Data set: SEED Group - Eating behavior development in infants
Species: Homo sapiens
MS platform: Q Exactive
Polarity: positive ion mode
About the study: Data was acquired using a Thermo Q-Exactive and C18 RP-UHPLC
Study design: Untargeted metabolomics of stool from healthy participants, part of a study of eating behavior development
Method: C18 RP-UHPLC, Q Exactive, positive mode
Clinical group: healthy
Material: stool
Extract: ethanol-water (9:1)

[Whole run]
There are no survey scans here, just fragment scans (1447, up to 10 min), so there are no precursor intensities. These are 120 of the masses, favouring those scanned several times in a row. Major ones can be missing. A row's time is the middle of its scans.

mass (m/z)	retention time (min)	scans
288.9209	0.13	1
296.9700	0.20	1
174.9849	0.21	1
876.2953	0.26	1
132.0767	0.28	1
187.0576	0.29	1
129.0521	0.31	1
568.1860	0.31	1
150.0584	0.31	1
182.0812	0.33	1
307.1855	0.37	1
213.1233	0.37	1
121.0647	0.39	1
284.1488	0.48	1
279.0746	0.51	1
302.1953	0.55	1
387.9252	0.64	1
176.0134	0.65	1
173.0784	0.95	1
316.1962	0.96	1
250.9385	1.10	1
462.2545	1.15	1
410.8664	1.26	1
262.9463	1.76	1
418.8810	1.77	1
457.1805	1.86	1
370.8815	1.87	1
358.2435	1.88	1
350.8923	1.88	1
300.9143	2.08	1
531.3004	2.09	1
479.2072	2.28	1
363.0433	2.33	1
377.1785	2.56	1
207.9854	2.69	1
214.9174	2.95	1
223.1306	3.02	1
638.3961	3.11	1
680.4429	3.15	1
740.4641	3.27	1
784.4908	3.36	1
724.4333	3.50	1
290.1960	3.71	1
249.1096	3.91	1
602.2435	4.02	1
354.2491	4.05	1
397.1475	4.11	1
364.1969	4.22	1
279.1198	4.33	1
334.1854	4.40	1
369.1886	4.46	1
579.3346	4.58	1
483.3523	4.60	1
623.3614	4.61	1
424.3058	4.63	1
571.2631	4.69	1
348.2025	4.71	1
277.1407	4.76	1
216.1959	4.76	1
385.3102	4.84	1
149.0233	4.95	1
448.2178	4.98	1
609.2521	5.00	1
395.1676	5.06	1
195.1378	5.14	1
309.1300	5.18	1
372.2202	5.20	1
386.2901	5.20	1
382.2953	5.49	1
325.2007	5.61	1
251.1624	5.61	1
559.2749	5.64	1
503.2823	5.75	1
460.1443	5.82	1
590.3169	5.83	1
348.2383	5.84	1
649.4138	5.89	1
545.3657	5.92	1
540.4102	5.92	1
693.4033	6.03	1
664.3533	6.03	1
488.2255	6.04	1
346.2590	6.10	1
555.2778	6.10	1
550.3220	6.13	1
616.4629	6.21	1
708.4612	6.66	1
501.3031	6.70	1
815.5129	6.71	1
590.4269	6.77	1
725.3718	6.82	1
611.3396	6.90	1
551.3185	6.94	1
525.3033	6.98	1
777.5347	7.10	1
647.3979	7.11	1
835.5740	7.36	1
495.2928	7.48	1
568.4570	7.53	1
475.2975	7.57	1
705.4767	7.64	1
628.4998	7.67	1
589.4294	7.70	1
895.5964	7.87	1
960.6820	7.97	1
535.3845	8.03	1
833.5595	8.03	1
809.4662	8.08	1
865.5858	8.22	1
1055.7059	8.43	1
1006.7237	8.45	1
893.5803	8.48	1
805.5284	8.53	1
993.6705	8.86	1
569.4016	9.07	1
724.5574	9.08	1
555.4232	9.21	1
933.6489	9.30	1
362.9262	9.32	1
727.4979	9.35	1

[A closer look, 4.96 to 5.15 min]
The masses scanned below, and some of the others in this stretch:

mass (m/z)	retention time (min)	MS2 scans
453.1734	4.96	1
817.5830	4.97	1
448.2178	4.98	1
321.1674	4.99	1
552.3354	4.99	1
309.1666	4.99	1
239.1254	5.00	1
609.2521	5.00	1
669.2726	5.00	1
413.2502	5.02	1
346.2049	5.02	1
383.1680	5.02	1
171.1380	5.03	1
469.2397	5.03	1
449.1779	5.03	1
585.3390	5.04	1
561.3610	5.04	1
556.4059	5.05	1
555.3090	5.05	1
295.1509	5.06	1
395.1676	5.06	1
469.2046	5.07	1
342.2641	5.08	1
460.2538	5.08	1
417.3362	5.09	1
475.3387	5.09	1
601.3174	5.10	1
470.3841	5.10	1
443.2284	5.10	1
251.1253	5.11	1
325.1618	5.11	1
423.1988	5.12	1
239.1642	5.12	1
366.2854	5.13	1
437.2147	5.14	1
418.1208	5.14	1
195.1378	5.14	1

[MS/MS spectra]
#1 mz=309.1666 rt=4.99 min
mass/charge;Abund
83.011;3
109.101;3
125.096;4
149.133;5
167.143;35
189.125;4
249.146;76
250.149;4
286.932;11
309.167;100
Ion formula probably C15H26NaO5+. This scan alone may not settle the call.
Fragment ions:
309.167 = C15H26NaO5+ (precursor)
249.146 = C13H22NaO3+ loss of C2H4O2
189.125 = C11H18NaO+
167.143 = C11H19O+
149.133 = C11H17+
125.096 = C8H13O+
109.101 = C8H13+
83.011 = C2H4NaO2+

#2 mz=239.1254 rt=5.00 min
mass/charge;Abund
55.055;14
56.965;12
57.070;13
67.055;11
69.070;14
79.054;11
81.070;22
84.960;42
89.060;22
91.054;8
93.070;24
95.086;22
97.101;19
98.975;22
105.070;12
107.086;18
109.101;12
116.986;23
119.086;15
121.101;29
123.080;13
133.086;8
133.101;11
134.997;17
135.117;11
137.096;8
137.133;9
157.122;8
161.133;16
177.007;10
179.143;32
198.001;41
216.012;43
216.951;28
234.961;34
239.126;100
Ion formula probably C11H20NaO4+. This scan alone may not settle the call.
Fragment ions:
239.126 = C11H20NaO4+ (precursor)
157.122 = C9H17O2+ loss of C2H3NaO2
137.133 = C10H17+
137.096 = C9H13O+
135.117 = C10H15+
123.080 = C8H11O+
121.101 = C9H13+
119.086 = C9H11+
109.101 = C8H13+
107.086 = C8H11+
105.070 = C8H9+
97.101 = C7H13+
95.086 = C7H11+
93.070 = C7H9+
91.054 = C7H7+
89.060 = C4H9O2+
81.070 = C6H9+
79.054 = C6H7+
69.070 = C5H9+
67.055 = C5H7+
57.070 = C4H9+
55.055 = C4H7+

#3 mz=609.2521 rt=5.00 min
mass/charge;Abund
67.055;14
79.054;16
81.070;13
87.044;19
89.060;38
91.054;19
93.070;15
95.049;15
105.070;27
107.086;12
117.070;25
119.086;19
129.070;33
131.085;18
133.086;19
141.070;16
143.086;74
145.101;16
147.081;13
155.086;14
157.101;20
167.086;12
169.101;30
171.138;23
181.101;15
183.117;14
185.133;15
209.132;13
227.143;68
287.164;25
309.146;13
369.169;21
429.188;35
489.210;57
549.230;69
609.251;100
Losses from the precursor: C2H4O2 to 549.230, C6H12O6 to 429.188. Small ions: 171.138 C10H19O2+, 169.101 C13H13+, 157.101 C12H13+, 155.086 C12H11+, 145.101 C11H13+, 143.086 C11H11+, 141.070 C11H9+, 131.085 C10H11+, 129.070 C10H9+, 119.086 C9H11+, 117.070 C9H9+, 107.086 C8H11+, 105.070 C8H9+, 95.049 C6H7O+, 93.070 C7H9+, 91.054 C7H7+, 89.060 C4H9O2+, 87.044 C4H7O2+, 81.070 C6H9+, 79.054 C6H7+, 67.055 C5H7+. Often a marker: 91.054 (benzyl or tropylium), 89.060 (polyethylene glycol unit); isomers are possible. No formula scored well. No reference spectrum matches.

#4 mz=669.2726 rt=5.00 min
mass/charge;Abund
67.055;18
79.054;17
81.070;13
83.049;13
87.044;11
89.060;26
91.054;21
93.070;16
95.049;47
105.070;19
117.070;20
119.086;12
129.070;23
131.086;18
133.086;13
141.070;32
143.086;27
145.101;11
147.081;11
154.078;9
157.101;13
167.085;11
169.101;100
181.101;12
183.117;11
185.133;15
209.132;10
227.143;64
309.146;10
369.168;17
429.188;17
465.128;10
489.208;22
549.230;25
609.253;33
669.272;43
Ion formula probably C30H46NaO15+. This ion alone may not settle the call.
Fragment ions:
669.272 = C30H46NaO15+ (precursor)
609.253 = C28H42NaO13+ loss of C2H4O2
549.230 = C26H38NaO11+
489.208 = C24H34NaO9+
429.188 = C22H30NaO7+
369.168 = C20H26NaO5+
309.146 = C18H22NaO3+
227.143 = C16H19O+
209.132 = C16H17+
185.133 = C14H17+
183.117 = C14H15+
181.101 = C14H13+
169.101 = C13H13+
167.085 = C13H11+
157.101 = C12H13+
147.081 = C10H11O+
145.101 = C11H13+
143.086 = C11H11+
141.070 = C11H9+
131.086 = C10H11+
129.070 = C10H9+
119.086 = C9H11+
117.070 = C9H9+
105.070 = C8H9+
95.049 = C6H7O+
93.070 = C7H9+
91.054 = C7H7+
89.060 = C4H9O2+
87.044 = C4H7O2+
83.049 = C5H7O+
81.070 = C6H9+
79.054 = C6H7+
67.055 = C5H7+

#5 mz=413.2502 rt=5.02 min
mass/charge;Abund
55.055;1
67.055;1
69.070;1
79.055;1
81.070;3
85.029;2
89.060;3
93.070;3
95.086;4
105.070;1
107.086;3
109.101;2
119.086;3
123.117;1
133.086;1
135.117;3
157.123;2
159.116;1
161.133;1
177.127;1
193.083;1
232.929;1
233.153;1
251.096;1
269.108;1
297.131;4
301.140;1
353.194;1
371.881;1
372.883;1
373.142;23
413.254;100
Small ions: 161.133 C12H17+, 157.123 C9H17O2+, 135.117 C10H15+, 119.086 C9H11+, 109.101 C8H13+, 107.086 C8H11+, 105.070 C8H9+, 95.086 C7H11+, 93.070 C7H9+, 89.060 C4H9O2+, 85.029 C4H5O2+, 81.070 C6H9+, 67.055 C5H7+, 55.055 C4H7+. No formula scored well. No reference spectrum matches.

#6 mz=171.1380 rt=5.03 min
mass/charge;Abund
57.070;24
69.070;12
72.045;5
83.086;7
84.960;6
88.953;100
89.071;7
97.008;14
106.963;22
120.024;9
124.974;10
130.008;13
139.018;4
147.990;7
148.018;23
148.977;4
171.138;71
Ion formula C10H19O2+; adduct and structure open. May be an in-source fragment. Much of the strong signal is not assigned to this ion.

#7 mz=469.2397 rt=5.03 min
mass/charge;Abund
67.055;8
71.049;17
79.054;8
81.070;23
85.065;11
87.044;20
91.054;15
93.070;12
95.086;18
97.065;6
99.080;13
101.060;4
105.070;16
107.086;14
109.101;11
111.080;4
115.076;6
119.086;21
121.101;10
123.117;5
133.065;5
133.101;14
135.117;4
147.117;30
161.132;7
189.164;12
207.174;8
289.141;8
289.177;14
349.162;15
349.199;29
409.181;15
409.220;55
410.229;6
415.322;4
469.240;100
Losses from the precursor: C2H4O2 to 409.220, C6H12O6 to 289.177. Small ions: 161.132 C12H17+, 147.117 C11H15+, 135.117 C10H15+, 123.117 C9H15+, 121.101 C9H13+, 119.086 C9H11+, 115.076 C6H11O2+, 111.080 C7H11O+, 109.101 C8H13+, 107.086 C8H11+, 105.070 C8H9+, 101.060 C5H9O2+, 99.080 C6H11O+, 97.065 C6H9O+, 95.086 C7H11+, 93.070 C7H9+, 91.054 C7H7+, 87.044 C4H7O2+, 85.065 C5H9O+, 81.070 C6H9+, 79.054 C6H7+, 71.049 C4H7O+, 67.055 C5H7+. Often a marker: 91.054 (benzyl or tropylium); isomers are possible. No formula scored well. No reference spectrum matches.

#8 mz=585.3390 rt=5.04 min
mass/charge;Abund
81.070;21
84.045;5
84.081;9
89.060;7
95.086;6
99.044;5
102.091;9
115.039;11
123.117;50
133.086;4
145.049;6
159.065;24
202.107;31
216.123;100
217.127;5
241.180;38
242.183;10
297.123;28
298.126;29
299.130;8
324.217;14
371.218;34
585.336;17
Ion formula probably C29H49N2O10+.
Fragment ions:
585.336 = C29H49N2O10+ (precursor)
371.218 = C18H31N2O6+
324.217 = C18H30NO4+
297.123 = C17H17N2O3+
241.180 = C14H25O3+
216.123 = C10H18NO4+
202.107 = C9H16NO4+
159.065 = C7H11O4+
145.049 = C6H9O4+
123.117 = C9H15+
115.039 = C5H7O3+
102.091 = C5H12NO+
99.044 = C5H7O2+
95.086 = C7H11+
89.060 = C4H9O2+
84.081 = C5H10N+
84.045 = C4H6NO+
81.070 = C6H9+

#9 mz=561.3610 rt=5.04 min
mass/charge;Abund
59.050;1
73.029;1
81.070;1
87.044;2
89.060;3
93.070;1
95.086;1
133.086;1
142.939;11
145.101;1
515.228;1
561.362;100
Ion formula probably C27H54NaO10+. This ion alone may not settle the call.

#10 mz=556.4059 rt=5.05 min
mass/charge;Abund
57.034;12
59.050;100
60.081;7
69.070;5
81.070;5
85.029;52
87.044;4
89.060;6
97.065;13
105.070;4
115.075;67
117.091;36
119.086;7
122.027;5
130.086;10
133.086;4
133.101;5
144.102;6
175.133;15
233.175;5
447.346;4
Likely formula C27H54O10 ([M+NH4]+, ion C27H58NO10+). This scan alone may not settle the call.
Chance of each structure for C27H54O10 [M+NH4]+:
CC(O)COC(C)COC(C)COC(C)COC(C)COC(C)COC(C)COC(C)COCC1CO1 (in silico) (0.09)
CC(CO)OCC(C)OCC(C)OCC(C)OCC(C)OCC(C)OCC(C)OCC(C)OCC1CO1 (in silico) (0.03)
something else (0.88)
Fragment ions:
233.175 = C12H25O4+
175.133 = C9H19O3+
119.086 = C9H11+
117.091 = C6H13O2+
115.075 = C6H11O2+
105.070 = C8H9+
97.065 = C6H9O+
89.060 = C4H9O2+
87.044 = C4H7O2+
85.029 = C4H5O2+
81.070 = C6H9+
69.070 = C5H9+
59.050 = C3H7O+
57.034 = C3H5O+

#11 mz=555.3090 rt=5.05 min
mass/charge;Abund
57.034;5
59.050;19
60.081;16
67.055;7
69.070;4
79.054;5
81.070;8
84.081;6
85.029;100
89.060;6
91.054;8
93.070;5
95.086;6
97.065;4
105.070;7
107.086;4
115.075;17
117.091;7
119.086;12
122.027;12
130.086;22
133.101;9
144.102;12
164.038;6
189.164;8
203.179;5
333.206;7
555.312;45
Small ions: 144.102 C7H14NO2+, 130.086 C6H12NO2+, 119.086 C9H11+, 117.091 C6H13O2+, 115.075 C6H11O2+, 105.070 C8H9+, 95.086 C7H11+, 93.070 C7H9+, 91.054 C7H7+, 89.060 C4H9O2+, 85.029 C4H5O2+, 84.081 C5H10N+, 81.070 C6H9+, 79.054 C6H7+, 67.055 C5H7+, 60.081 C3H10N+, 59.050 C3H7O+. Often a marker: 85.029 (the acylcarnitine marker); isomers are possible. Ranked ion formulas (unconfirmed): C28H47N2O7S+ 0.35. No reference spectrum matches.

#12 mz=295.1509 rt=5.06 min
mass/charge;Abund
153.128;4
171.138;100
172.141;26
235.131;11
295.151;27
Ion formula probably C14H24NaO5+. This scan alone may not settle the call.
Fragment ions:
295.151 = C14H24NaO5+ (precursor)
235.131 = C12H20NaO3+ loss of C2H4O2
171.138 = C10H19O2+
153.128 = C10H17O+

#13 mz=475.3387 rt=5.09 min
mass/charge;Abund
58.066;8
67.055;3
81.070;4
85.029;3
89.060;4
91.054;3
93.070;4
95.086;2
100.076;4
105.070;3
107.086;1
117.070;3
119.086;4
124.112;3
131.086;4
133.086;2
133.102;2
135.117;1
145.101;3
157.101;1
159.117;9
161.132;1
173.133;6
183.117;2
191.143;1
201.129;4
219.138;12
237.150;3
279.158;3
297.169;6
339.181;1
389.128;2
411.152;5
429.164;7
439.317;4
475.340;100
Likely formula C27H48O5 ([M+Na]+, ion C27H48NaO5+).
Fragment ions:
475.340 = C27H48NaO5+ (precursor)
297.169 = C16H25O5+
279.158 = C16H23O4+
237.150 = C14H21O3+
219.138 = C14H19O2+
191.143 = C13H19O+
183.117 = C14H15+
173.133 = C13H17+
161.132 = C12H17+
159.117 = C12H15+
157.101 = C12H13+
145.101 = C11H13+
135.117 = C10H15+
131.086 = C10H11+
119.086 = C9H11+
117.070 = C9H9+
107.086 = C8H11+
105.070 = C8H9+
95.086 = C7H11+
93.070 = C7H9+
91.054 = C7H7+
85.029 = C4H5O2+
81.070 = C6H9+
67.055 = C5H7+

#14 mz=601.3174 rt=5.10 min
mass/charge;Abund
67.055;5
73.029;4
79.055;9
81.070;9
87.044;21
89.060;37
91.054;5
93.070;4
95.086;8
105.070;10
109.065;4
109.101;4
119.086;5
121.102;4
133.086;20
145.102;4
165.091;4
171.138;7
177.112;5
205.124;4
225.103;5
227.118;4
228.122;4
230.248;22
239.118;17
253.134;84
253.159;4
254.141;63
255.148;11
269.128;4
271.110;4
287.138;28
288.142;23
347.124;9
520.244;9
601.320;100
Ion formula probably C28H50NaO12+. This ion alone may not settle the call. Much of the strong signal is not assigned to this ion.

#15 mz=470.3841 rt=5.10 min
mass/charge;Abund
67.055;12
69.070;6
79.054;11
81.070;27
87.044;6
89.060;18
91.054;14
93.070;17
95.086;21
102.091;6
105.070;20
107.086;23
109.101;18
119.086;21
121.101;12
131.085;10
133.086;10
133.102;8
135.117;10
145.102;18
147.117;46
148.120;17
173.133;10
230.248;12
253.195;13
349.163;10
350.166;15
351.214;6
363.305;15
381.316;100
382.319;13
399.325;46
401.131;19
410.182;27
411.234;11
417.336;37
Elutes with scan 13, and together they fit one molecule, C27H48O5, as [M+Na]+ there and [M+NH4]+ here. The ion is then C27H52NO5+.
Chance of each structure for C27H48O5 [M+NH4]+:
5beta-Bufol, CC(CCCC(C)(O)CO)C1CCC2C3C(O)CC4CC(O)CCC4(C)C3CC(O)C12C (0.26)
5b-Cholestane-3a,7a,12a,24,25-pentol, CC(CCC(O)C(C)(C)O)C1CCC2C3C(O)CC4CC(O)CCC4(C)C3CC(O)C12C (0.07)
5b-Cholestane-3a,7a,12a,23R,25-pentol, CC(CC(O)CC(C)(C)O)C1CCC2C3C(O)CC4CC(O)CCC4(C)C3CC(O)C12C (0.04)
something else (0.63)
Fragment ions:
417.336 = C27H45O3+ loss of 2 H2O + NH3
399.325 = C27H43O2+
381.316 = C27H41O+
253.195 = C19H25+
230.248 = C14H32NO+
173.133 = C13H17+
147.117 = C11H15+
145.102 = C11H13+
135.117 = C10H15+
131.085 = C10H11+
121.101 = C9H13+
119.086 = C9H11+
109.101 = C8H13+
107.086 = C8H11+
105.070 = C8H9+
95.086 = C7H11+
93.070 = C7H9+
91.054 = C7H7+
87.044 = C4H7O2+
81.070 = C6H9+
79.054 = C6H7+
69.070 = C5H9+
67.055 = C5H7+

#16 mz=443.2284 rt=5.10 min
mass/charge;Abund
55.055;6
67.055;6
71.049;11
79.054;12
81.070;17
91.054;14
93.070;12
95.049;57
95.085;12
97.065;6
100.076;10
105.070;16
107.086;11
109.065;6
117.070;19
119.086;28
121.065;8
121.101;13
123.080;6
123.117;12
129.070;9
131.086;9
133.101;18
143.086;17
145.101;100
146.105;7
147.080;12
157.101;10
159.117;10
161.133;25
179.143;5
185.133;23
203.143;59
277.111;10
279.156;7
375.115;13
Likely formula C22H34O9 ([M+H]+, ion C22H35O9+).
Fragment ions:
203.143 = C14H19O+
185.133 = C14H17+
179.143 = C12H19O+
161.133 = C12H17+
159.117 = C12H15+
157.101 = C12H13+
147.080 = C10H11O+
145.101 = C11H13+
143.086 = C11H11+
131.086 = C10H11+
129.070 = C10H9+
123.117 = C9H15+
123.080 = C8H11O+
121.101 = C9H13+
121.065 = C8H9O+
119.086 = C9H11+
117.070 = C9H9+
109.065 = C7H9O+
107.086 = C8H11+
105.070 = C8H9+
97.065 = C6H9O+
95.085 = C7H11+
95.049 = C6H7O+
93.070 = C7H9+
91.054 = C7H7+
81.070 = C6H9+
79.054 = C6H7+
71.049 = C4H7O+
67.055 = C5H7+
55.055 = C4H7+

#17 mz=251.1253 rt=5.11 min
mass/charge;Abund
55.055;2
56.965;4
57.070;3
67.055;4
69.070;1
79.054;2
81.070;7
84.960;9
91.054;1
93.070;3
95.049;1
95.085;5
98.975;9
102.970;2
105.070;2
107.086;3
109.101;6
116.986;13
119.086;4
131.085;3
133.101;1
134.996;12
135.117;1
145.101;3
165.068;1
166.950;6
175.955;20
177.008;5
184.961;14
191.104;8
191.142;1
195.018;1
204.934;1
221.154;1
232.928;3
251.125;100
Ion formula probably C12H20NaO4+. This ion alone may not settle the call.

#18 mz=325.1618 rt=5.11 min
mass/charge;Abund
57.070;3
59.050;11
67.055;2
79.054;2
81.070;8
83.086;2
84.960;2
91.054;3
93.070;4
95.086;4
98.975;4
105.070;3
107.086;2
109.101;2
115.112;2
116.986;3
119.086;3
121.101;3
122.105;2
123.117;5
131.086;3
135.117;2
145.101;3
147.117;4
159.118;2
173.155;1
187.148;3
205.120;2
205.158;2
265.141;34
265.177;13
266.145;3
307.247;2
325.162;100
Likely formula C15H26O6 ([M+Na]+, ion C15H26NaO6+). This scan alone may not settle the call.
Fragment ions:
325.162 = C15H26NaO6+ (precursor)
265.141 = C13H22NaO4+ loss of C2H4O2
205.158 = C14H21O+
205.120 = C11H18NaO2+
187.148 = C14H19+
159.118 = C12H15+
147.117 = C11H15+
145.101 = C11H13+
135.117 = C10H15+
131.086 = C10H11+
123.117 = C9H15+
121.101 = C9H13+
119.086 = C9H11+
115.112 = C7H15O+
109.101 = C8H13+
107.086 = C8H11+
105.070 = C8H9+
95.086 = C7H11+
93.070 = C7H9+
91.054 = C7H7+
83.086 = C6H11+
81.070 = C6H9+
79.054 = C6H7+
67.055 = C5H7+
59.050 = C3H7O+
57.070 = C4H9+

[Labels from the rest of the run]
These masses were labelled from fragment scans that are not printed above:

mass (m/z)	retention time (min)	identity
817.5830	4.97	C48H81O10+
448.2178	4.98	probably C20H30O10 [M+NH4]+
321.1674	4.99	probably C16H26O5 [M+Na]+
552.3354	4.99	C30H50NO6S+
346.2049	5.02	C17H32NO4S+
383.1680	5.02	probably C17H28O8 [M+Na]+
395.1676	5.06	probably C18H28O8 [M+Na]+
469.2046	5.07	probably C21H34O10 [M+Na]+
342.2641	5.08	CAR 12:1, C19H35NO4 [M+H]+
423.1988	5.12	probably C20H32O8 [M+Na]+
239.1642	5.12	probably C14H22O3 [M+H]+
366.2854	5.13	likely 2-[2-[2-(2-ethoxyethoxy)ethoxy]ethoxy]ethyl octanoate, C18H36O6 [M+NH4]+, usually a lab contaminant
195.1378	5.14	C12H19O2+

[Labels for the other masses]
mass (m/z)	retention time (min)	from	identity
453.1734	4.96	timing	probably [M+Na]+ of the molecule that gives 448.2178 (C20H30O10)
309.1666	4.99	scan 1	tentatively C15H26NaO5+
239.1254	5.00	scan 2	tentatively C11H20NaO4+
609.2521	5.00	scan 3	unlabelled
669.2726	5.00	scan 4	tentatively C30H46NaO15+
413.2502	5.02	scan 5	unlabelled
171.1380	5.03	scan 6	probably C10H19O2+ (the spectrum may be mixed)
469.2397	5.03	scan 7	unlabelled
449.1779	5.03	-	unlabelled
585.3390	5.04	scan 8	tentatively C29H49N2O10+
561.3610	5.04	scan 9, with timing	probably [M+Na]+ of the molecule that gives 556.4059 (C27H54O10)
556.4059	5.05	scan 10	probably C27H54O10 [M+NH4]+
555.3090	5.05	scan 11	unlabelled
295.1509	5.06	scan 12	tentatively C14H24NaO5+
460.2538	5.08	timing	probably [M+NH4]+ of the molecule that gives 443.2284 (C22H34O9)
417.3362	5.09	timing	probably [M+H-2H2O]+ of the molecule that gives 470.3841 (C27H48O5)
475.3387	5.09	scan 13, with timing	probably [M+Na]+ of the molecule that gives 470.3841 (C27H48O5)
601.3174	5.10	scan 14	tentatively C28H50NaO12+ (the spectrum may be mixed)
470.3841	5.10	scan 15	probably C27H48O5 [M+NH4]+
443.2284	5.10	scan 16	probably C22H34O9 [M+H]+
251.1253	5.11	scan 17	tentatively C12H20NaO4+
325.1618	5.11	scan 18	probably C15H26O6 [M+Na]+
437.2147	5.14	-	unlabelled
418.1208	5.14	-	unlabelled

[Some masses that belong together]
- At 4.98 min, 2 masses probably come from one molecule, C20H30O10: 448.2178 [M+NH4]+ and 453.1734 [M+Na]+.
- At 5.05 min, 2 masses probably come from one molecule, C27H54O10: 556.4059 [M+NH4]+ and 561.3610 [M+Na]+.
- At 5.10 min, 3 masses probably come from one molecule, C27H48O5: 470.3841 [M+NH4]+, 475.3387 [M+Na]+ and 417.3362 [M+H-2H2O]+.
- At 5.10 min, 2 masses probably come from one molecule, C22H34O9: 443.2284 [M+H]+ and 460.2538 [M+NH4]+.